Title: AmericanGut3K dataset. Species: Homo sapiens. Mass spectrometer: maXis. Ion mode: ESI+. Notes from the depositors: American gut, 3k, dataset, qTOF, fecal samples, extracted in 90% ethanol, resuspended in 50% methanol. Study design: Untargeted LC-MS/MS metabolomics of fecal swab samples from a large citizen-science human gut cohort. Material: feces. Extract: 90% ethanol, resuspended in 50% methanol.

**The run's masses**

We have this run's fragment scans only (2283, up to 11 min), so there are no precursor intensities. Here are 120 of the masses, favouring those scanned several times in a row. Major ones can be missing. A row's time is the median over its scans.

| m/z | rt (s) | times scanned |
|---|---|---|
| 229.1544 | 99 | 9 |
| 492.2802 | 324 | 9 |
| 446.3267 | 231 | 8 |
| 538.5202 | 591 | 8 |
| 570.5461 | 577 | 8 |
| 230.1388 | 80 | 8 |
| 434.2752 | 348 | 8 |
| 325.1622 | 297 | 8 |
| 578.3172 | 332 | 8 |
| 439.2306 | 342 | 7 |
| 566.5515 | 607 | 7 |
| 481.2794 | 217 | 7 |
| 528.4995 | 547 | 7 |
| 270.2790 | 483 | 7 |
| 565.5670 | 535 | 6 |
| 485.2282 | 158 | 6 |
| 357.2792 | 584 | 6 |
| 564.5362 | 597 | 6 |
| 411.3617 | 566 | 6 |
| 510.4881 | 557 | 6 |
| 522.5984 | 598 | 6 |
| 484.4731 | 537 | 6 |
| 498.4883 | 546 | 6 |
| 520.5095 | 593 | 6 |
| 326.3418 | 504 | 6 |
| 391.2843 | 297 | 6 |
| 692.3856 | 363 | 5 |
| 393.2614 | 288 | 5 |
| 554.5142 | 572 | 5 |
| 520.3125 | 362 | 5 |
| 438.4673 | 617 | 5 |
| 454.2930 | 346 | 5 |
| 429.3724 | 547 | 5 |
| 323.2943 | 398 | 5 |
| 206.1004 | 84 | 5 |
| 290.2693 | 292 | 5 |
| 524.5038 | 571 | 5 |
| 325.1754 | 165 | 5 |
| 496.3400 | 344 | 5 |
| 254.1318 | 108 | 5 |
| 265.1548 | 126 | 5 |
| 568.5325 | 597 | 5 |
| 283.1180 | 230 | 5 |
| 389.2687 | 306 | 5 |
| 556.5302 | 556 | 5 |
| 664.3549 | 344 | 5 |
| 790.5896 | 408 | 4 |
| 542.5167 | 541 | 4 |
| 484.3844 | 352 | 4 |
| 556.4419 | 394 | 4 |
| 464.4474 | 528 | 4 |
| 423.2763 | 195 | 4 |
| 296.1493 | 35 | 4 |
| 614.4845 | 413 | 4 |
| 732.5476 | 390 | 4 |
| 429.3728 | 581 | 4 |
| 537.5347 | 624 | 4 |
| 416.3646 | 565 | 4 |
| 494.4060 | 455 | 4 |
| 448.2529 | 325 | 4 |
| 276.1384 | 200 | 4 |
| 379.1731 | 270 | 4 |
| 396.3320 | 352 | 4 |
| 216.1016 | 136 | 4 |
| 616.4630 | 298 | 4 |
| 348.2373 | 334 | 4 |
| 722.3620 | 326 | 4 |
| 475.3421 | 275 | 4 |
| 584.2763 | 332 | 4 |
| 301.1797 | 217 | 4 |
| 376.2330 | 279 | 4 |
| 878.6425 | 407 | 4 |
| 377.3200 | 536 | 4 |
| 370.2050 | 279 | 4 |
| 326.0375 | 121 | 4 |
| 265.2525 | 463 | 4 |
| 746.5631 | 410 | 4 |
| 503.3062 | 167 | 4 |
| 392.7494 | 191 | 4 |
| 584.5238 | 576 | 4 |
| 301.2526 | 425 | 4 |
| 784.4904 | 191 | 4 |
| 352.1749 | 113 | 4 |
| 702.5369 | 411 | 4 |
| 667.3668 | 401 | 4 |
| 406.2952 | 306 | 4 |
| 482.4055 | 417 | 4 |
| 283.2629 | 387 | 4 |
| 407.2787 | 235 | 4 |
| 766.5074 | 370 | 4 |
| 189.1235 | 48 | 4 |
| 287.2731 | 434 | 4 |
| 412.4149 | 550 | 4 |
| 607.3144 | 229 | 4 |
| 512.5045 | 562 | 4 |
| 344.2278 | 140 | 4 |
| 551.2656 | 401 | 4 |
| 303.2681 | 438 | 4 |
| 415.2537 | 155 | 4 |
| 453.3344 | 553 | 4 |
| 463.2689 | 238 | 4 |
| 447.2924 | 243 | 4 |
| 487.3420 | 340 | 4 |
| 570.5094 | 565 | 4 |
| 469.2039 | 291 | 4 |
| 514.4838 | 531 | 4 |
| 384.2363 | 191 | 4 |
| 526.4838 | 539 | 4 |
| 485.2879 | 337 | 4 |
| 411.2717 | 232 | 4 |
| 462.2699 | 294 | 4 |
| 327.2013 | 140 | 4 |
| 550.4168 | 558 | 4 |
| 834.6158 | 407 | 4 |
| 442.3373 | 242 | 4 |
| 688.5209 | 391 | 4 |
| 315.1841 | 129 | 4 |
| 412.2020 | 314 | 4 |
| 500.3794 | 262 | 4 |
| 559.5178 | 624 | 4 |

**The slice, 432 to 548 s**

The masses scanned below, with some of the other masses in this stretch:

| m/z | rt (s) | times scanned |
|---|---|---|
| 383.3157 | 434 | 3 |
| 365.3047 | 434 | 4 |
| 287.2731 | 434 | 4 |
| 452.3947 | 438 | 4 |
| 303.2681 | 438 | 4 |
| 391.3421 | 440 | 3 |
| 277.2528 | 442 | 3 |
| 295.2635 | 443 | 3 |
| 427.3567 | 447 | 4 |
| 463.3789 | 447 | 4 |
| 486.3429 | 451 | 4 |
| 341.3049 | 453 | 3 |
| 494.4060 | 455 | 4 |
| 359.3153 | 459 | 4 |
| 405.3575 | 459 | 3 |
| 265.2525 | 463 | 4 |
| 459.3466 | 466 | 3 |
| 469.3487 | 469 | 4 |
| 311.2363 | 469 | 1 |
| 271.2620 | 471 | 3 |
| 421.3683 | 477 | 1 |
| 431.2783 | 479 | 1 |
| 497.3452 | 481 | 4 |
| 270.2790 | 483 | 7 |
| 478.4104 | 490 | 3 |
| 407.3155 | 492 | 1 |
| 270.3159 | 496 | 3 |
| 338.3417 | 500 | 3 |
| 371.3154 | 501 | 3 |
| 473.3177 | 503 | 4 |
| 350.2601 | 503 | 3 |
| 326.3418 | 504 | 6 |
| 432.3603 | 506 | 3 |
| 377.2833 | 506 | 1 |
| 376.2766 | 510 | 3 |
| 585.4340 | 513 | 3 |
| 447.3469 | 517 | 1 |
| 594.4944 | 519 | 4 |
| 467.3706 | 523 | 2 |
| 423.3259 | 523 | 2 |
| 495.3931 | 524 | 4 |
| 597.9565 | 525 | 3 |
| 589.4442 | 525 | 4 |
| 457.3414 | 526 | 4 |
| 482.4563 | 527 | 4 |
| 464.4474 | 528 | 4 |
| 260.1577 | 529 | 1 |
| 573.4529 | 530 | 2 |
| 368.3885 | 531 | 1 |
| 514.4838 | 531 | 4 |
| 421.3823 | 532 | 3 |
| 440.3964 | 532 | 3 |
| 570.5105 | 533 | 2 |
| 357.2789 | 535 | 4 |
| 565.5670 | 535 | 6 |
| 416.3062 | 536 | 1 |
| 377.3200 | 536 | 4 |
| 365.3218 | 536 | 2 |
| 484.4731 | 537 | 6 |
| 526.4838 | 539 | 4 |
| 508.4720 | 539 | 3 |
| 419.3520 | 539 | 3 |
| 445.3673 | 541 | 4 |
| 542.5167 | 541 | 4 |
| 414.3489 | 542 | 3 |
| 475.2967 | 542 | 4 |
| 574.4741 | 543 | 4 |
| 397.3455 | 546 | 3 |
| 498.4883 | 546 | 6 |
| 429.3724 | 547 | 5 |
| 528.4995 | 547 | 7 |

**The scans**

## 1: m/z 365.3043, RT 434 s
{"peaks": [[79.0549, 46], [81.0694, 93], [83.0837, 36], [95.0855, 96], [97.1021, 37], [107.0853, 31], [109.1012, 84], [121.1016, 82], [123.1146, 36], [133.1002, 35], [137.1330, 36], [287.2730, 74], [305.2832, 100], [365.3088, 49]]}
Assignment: Composition C23H41O3+; not identified further. Estimated probability 1.00.
Peak formulas, by exact mass:
  79.0549 = C6H7+
  81.0694 = C6H9+
  95.0855 = C7H11+
  107.0853 = C8H11+
  109.1012 = C8H13+
  121.1016 = C9H13+
  133.1002 = C10H13+
  137.1330 = C10H17+
  287.2730 = C21H35+ (loss of C2H6O3)
  305.2832 = C21H37O+ (loss of C2H4O2)
  365.3088 = precursor

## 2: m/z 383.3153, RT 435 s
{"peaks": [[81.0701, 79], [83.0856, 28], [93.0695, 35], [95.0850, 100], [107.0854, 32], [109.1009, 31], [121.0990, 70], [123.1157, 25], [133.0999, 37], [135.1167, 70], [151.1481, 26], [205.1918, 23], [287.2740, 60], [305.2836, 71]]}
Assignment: Likely formula C23H42O4 ([M+H]+, ion C23H43O4+). Estimated probability 0.92. Class: Fatty Acyls.
Peak formulas, by exact mass:
  81.0701 = C6H9+
  83.0856 = C6H11+
  93.0695 = C7H9+
  95.0850 = C7H11+
  107.0854 = C8H11+
  109.1009 = C8H13+
  123.1157 = C9H15+
  135.1167 = C10H15+
  151.1481 = C11H19+
  305.2836 = C21H37O+ (loss of C2H6O3)
Candidates for C23H42O4 [M+H]+, with the chance of each:
  2,4-dihydroxyhenicosa-12,15-dienyl acetate, CCCCCC=CCC=CCCCCCCCC(O)CC(O)COC(C)=O: 0.37
  none of these: 0.63

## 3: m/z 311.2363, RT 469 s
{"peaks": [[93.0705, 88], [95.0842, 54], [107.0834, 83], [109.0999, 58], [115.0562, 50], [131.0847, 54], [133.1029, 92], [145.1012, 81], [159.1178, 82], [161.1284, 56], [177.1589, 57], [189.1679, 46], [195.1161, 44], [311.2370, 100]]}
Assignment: Ion formula probably C22H31O+.

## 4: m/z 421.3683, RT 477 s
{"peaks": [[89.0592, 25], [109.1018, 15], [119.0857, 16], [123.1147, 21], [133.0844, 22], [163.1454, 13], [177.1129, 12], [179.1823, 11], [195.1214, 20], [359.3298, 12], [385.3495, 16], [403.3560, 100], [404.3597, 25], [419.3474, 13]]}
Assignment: Ion formula probably C27H49O3+.

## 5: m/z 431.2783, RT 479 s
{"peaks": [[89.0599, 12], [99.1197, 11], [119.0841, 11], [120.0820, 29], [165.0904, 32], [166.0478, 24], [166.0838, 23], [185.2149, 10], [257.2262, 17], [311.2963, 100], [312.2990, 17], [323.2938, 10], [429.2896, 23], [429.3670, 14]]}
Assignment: Fragments with one fitting formula: 89.0599 C4H9O2+.

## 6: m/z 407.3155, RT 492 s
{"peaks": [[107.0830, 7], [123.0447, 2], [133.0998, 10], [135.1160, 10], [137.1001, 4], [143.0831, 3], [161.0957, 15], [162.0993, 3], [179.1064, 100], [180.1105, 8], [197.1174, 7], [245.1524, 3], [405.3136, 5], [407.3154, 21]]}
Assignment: Ion formula probably C25H43O4+. This spectrum alone may not be enough to confirm it. Estimated probability 0.52.
Peak formulas, by exact mass:
  135.1160 = C10H15+
  161.0957 = C11H13O+
  179.1064 = C11H15O2+
  197.1174 = C11H17O3+

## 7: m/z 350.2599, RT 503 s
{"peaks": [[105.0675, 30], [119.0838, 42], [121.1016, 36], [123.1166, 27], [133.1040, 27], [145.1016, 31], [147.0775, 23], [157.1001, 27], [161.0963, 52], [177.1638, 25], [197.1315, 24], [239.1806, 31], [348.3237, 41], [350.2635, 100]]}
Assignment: Fragments with one fitting formula: 123.1166 C9H15+, 121.1016 C9H13+.

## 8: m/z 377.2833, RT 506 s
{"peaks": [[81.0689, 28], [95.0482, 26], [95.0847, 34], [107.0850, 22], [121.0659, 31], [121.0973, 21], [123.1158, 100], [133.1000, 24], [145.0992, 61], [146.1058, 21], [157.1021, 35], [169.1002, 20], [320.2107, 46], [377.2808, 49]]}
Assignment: Ion formula probably C27H37O+.

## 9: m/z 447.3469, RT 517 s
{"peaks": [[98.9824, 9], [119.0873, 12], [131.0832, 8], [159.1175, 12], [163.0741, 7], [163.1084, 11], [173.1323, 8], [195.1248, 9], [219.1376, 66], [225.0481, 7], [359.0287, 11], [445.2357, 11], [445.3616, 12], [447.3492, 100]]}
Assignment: Fragments with one fitting formula: 173.1323 C13H17+.

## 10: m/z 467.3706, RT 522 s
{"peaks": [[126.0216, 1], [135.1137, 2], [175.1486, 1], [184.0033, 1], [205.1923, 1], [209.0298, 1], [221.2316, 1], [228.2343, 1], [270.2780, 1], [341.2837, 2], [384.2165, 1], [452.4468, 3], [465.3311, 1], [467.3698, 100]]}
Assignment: Ion formula probably C26H52NaO5+. Another ion of the same compound would help confirm this.

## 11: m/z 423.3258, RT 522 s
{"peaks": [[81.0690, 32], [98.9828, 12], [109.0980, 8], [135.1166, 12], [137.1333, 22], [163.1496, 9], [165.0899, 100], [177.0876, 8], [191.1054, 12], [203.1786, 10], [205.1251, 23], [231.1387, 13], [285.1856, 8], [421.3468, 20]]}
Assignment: Composition C29H43O2+; not identified further. This scan alone may not settle the call. Estimated probability 0.97.
Peak formulas, by exact mass:
  81.0690 = C6H9+
  135.1166 = C10H15+
  165.0899 = C10H13O2+
  191.1054 = C12H15O2+
  203.1786 = C15H23+
Candidates, with the chance of each:
  Vatiquinone, CC(C)=CCCC(C)=CCCC(C)=CCCC(C)(O)CCC1=C(C)C(=O)C(C)=C(C)C1=O as [M+H-H2O]+: 0.40
  CC(C)=CCCC(C)=CC=CC(C)=CCCC1(C)CCc2c(C)c(O)c(C)c(C)c2O1 as [M+H]+: 0.07
  none of these: 0.53

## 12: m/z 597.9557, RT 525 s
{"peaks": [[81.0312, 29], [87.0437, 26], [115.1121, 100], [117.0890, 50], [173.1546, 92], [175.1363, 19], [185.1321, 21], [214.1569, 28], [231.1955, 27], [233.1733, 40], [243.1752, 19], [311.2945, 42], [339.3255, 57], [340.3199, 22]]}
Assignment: Fragments with one fitting formula: 115.1121 C7H15O+, 87.0437 C4H7O2+.

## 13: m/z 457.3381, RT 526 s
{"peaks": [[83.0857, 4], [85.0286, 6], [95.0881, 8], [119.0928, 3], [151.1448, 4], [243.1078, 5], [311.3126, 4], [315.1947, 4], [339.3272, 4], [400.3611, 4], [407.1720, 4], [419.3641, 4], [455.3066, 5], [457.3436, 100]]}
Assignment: Fragments with one fitting formula: 85.0286 C4H5O2+, 83.0857 C6H11+.

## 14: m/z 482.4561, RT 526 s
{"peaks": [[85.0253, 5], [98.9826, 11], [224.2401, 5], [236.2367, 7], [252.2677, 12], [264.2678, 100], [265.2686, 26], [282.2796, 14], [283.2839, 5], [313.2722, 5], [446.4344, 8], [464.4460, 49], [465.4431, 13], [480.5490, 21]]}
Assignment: ceramide; Cer 18:1;O2/12:0; C30H59NO3; [M+H]+.
Peak formulas, by exact mass:
  236.2367 = C16H30N+
  252.2677 = C17H34N+
  264.2678 = C18H34N+
  282.2796 = C18H36NO+
  313.2722 = C19H37O3+
  446.4344 = C30H56NO+ (loss of 2 H2O)
  464.4460 = C30H58NO2+ (loss of H2O)

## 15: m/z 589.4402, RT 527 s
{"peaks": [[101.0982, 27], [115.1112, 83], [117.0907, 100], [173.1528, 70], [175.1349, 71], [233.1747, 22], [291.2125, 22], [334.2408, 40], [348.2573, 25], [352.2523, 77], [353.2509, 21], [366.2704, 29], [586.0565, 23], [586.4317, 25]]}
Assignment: Fragments with one fitting formula: 117.0907 C6H13O2+, 115.1112 C7H15O+.

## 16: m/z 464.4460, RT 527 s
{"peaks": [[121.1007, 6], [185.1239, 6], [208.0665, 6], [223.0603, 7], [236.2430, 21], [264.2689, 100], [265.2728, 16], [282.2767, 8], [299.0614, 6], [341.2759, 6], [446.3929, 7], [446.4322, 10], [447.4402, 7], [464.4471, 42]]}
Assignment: Appears at about the same time as scan 14, and the two masses fit one molecule, C30H59NO3, as [M+H]+ there and [M+H-H2O]+ here. That would make the ion C30H58NO2+.
Peak formulas, by exact mass:
  121.1007 = C9H13+
  264.2689 = C18H34N+
  464.4471 = precursor

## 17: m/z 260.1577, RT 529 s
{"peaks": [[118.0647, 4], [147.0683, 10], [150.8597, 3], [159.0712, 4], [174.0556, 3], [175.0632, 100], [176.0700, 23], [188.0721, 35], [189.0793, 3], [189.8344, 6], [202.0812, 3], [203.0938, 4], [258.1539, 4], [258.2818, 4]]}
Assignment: Likely calcium adduct ion: CaC14H24N2+. Estimated probability 0.55.

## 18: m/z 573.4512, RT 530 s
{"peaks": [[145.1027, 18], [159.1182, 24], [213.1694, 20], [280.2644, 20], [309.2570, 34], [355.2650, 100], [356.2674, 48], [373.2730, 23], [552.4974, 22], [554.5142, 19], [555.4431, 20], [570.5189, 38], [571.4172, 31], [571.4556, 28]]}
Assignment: Composition C36H61O5+; not identified further. Much of the strong signal is not assigned to this ion.

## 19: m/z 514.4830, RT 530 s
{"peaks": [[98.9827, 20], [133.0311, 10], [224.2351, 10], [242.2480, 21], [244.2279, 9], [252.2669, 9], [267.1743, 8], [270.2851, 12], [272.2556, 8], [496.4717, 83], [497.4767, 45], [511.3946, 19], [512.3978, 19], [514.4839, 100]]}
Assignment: Likely the lipid Cer 31:0;O3 (C31H63NO4, [M+H]+).

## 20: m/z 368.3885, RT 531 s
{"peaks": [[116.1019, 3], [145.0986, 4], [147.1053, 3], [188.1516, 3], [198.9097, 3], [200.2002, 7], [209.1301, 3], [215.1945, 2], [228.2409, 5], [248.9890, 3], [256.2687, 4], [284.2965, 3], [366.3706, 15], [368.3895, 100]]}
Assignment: Ion formula probably C24H50NO+.

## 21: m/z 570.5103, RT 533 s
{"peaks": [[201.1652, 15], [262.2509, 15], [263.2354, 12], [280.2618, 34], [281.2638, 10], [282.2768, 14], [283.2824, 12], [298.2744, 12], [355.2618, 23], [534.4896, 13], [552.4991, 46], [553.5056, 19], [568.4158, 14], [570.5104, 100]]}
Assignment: Composition C34H68NO5+; not identified further. This scan alone may not settle the call.

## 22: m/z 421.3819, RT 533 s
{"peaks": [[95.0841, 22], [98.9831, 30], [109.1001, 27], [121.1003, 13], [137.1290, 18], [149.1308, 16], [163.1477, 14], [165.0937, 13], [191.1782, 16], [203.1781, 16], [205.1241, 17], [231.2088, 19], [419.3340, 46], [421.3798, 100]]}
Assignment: Ion formula probably C31H49+. This scan alone may not settle the call.

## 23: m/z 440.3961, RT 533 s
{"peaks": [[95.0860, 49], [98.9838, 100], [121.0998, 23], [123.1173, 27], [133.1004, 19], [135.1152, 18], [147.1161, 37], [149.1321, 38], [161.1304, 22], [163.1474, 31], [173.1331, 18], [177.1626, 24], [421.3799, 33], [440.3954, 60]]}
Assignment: Ion formula probably C31H51O+. The selected precursor is its M+1 isotope peak.

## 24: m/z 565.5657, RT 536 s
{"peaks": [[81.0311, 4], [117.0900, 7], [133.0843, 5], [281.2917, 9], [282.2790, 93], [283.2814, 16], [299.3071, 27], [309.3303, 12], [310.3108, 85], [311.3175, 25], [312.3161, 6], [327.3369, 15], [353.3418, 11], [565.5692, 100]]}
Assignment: [M+H]+ of C36H72N2O2; probably N-[2-(hexadecanoylamino)ethyl]octadecanamide, CCCCCCCCCCCCCCCCCC(=O)NCCNC(=O)CCCCCCCCCCCCCCC or a near isomer. Estimated probability 0.74. Class: Fatty Acyls. This scan alone may not settle the call.
Peak formulas, by exact mass:
  117.0900 = C6H13O2+
  282.2790 = C18H36NO+
  310.3108 = C20H40NO+
  327.3369 = C20H43N2O+
  353.3418 = C23H45O2+
  565.5692 = precursor

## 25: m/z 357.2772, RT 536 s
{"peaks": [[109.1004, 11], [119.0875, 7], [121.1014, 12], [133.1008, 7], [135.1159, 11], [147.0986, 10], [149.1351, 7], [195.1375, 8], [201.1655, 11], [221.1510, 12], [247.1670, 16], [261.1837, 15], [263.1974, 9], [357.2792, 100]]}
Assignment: Ion formula probably C24H37O2+. This scan alone may not settle the call.

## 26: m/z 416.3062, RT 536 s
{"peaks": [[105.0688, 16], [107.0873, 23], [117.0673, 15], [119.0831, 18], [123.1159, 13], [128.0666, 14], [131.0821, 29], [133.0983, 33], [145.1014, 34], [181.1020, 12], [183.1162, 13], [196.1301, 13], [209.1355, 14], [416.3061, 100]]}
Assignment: Fragments with one fitting formula: 145.1014 C11H13+.

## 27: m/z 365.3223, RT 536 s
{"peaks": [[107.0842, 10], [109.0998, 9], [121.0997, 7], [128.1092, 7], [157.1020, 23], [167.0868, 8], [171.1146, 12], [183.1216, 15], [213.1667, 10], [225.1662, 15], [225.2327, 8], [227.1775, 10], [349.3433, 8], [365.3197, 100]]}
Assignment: Not annotated.

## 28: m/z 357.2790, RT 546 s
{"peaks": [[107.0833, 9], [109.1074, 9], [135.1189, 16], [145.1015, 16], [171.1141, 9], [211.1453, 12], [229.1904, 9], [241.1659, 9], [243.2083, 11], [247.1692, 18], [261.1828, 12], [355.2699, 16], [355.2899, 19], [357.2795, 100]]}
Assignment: Fragments with one fitting formula: 145.1015 C11H13+.

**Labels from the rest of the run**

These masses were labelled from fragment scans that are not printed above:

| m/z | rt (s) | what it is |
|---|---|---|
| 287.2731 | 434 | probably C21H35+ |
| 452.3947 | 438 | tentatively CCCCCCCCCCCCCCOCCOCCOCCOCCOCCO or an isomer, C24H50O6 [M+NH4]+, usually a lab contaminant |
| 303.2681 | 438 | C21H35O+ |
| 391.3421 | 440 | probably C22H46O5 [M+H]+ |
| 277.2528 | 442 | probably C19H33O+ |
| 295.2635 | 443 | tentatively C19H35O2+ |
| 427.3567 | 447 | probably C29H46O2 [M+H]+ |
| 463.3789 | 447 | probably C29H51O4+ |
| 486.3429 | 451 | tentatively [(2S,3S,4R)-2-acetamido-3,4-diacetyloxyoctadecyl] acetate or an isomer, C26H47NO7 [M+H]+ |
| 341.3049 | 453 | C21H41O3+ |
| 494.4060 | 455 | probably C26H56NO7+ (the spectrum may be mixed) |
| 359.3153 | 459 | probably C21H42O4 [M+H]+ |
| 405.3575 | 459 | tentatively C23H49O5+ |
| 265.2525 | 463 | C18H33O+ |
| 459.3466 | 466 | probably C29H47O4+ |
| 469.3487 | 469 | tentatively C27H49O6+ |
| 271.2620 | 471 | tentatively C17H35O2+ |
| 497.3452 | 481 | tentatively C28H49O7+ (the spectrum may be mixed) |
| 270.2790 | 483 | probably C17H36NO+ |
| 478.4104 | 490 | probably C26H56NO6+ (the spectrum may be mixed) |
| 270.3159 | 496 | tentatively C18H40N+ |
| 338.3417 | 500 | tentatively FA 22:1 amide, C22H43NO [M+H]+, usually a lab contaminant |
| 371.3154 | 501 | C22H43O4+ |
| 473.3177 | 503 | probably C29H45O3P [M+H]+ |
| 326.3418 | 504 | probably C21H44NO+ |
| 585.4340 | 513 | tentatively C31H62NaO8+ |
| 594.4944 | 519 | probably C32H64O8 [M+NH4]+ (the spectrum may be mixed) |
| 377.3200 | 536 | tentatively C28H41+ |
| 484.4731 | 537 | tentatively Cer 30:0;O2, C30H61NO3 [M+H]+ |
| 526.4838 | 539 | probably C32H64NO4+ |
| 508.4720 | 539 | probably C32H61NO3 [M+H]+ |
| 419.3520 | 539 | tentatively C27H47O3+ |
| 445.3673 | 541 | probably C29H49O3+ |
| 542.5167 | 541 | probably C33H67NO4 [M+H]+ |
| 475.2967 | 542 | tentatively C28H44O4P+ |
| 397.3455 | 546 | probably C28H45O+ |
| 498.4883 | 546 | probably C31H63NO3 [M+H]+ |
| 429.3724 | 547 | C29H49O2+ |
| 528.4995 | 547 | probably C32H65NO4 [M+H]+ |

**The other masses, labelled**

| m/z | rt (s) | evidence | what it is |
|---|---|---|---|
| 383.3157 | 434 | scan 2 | probably C23H42O4 [M+H]+ |
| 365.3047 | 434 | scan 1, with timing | probably [M+H-H2O]+ of the molecule that gives 383.3157 (C23H42O4) |
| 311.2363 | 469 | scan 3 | tentatively C22H31O+ |
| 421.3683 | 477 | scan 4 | tentatively C27H49O3+ |
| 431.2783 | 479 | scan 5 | unlabelled |
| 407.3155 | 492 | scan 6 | tentatively C25H43O4+ |
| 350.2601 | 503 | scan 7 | unlabelled |
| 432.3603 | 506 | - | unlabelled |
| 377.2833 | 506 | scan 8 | tentatively C27H37O+ |
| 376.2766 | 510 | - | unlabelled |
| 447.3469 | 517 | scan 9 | unlabelled |
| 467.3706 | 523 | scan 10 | tentatively C26H52NaO5+ |
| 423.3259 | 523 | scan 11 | probably C29H43O2+ |
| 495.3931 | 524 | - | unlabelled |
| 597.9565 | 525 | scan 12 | unlabelled |
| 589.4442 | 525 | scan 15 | unlabelled |
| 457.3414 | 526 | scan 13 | unlabelled |
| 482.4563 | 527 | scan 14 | Cer 18:1;O2/12:0, C30H59NO3 [M+H]+ |
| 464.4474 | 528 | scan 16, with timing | probably [M+H-H2O]+ of the molecule that gives 482.4563 (Cer 18:1;O2/12:0) |
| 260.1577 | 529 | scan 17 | probably a calcium adduct ion |
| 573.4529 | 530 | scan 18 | probably C36H61O5+ (the spectrum may be mixed) |
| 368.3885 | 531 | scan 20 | tentatively C24H50NO+ |
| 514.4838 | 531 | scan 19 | likely Cer 31:0;O3, C31H63NO4 [M+H]+ |
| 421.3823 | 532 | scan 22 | tentatively C31H49+ |
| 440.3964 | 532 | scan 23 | perhaps an isotope peak of C31H51O+ |
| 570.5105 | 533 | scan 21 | probably C34H68NO5+ |
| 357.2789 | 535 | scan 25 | tentatively C24H37O2+ |
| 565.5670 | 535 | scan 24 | likely N-[2-(hexadecanoylamino)ethyl]octadecanamide or an isomer, C36H72N2O2 [M+H]+, usually a lab contaminant |
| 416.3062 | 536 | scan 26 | unlabelled |
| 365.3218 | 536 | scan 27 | unlabelled |
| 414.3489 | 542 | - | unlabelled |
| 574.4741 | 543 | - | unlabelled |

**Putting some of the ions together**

- At 434 s, 2 masses probably come from one molecule, C23H42O4: 383.3157 [M+H]+ and 365.3047 [M+H-H2O]+.
- At 527 s, 2 masses probably come from one molecule, Cer 18:1;O2/12:0 (C30H59NO3): 482.4563 [M+H]+ and 464.4474 [M+H-H2O]+.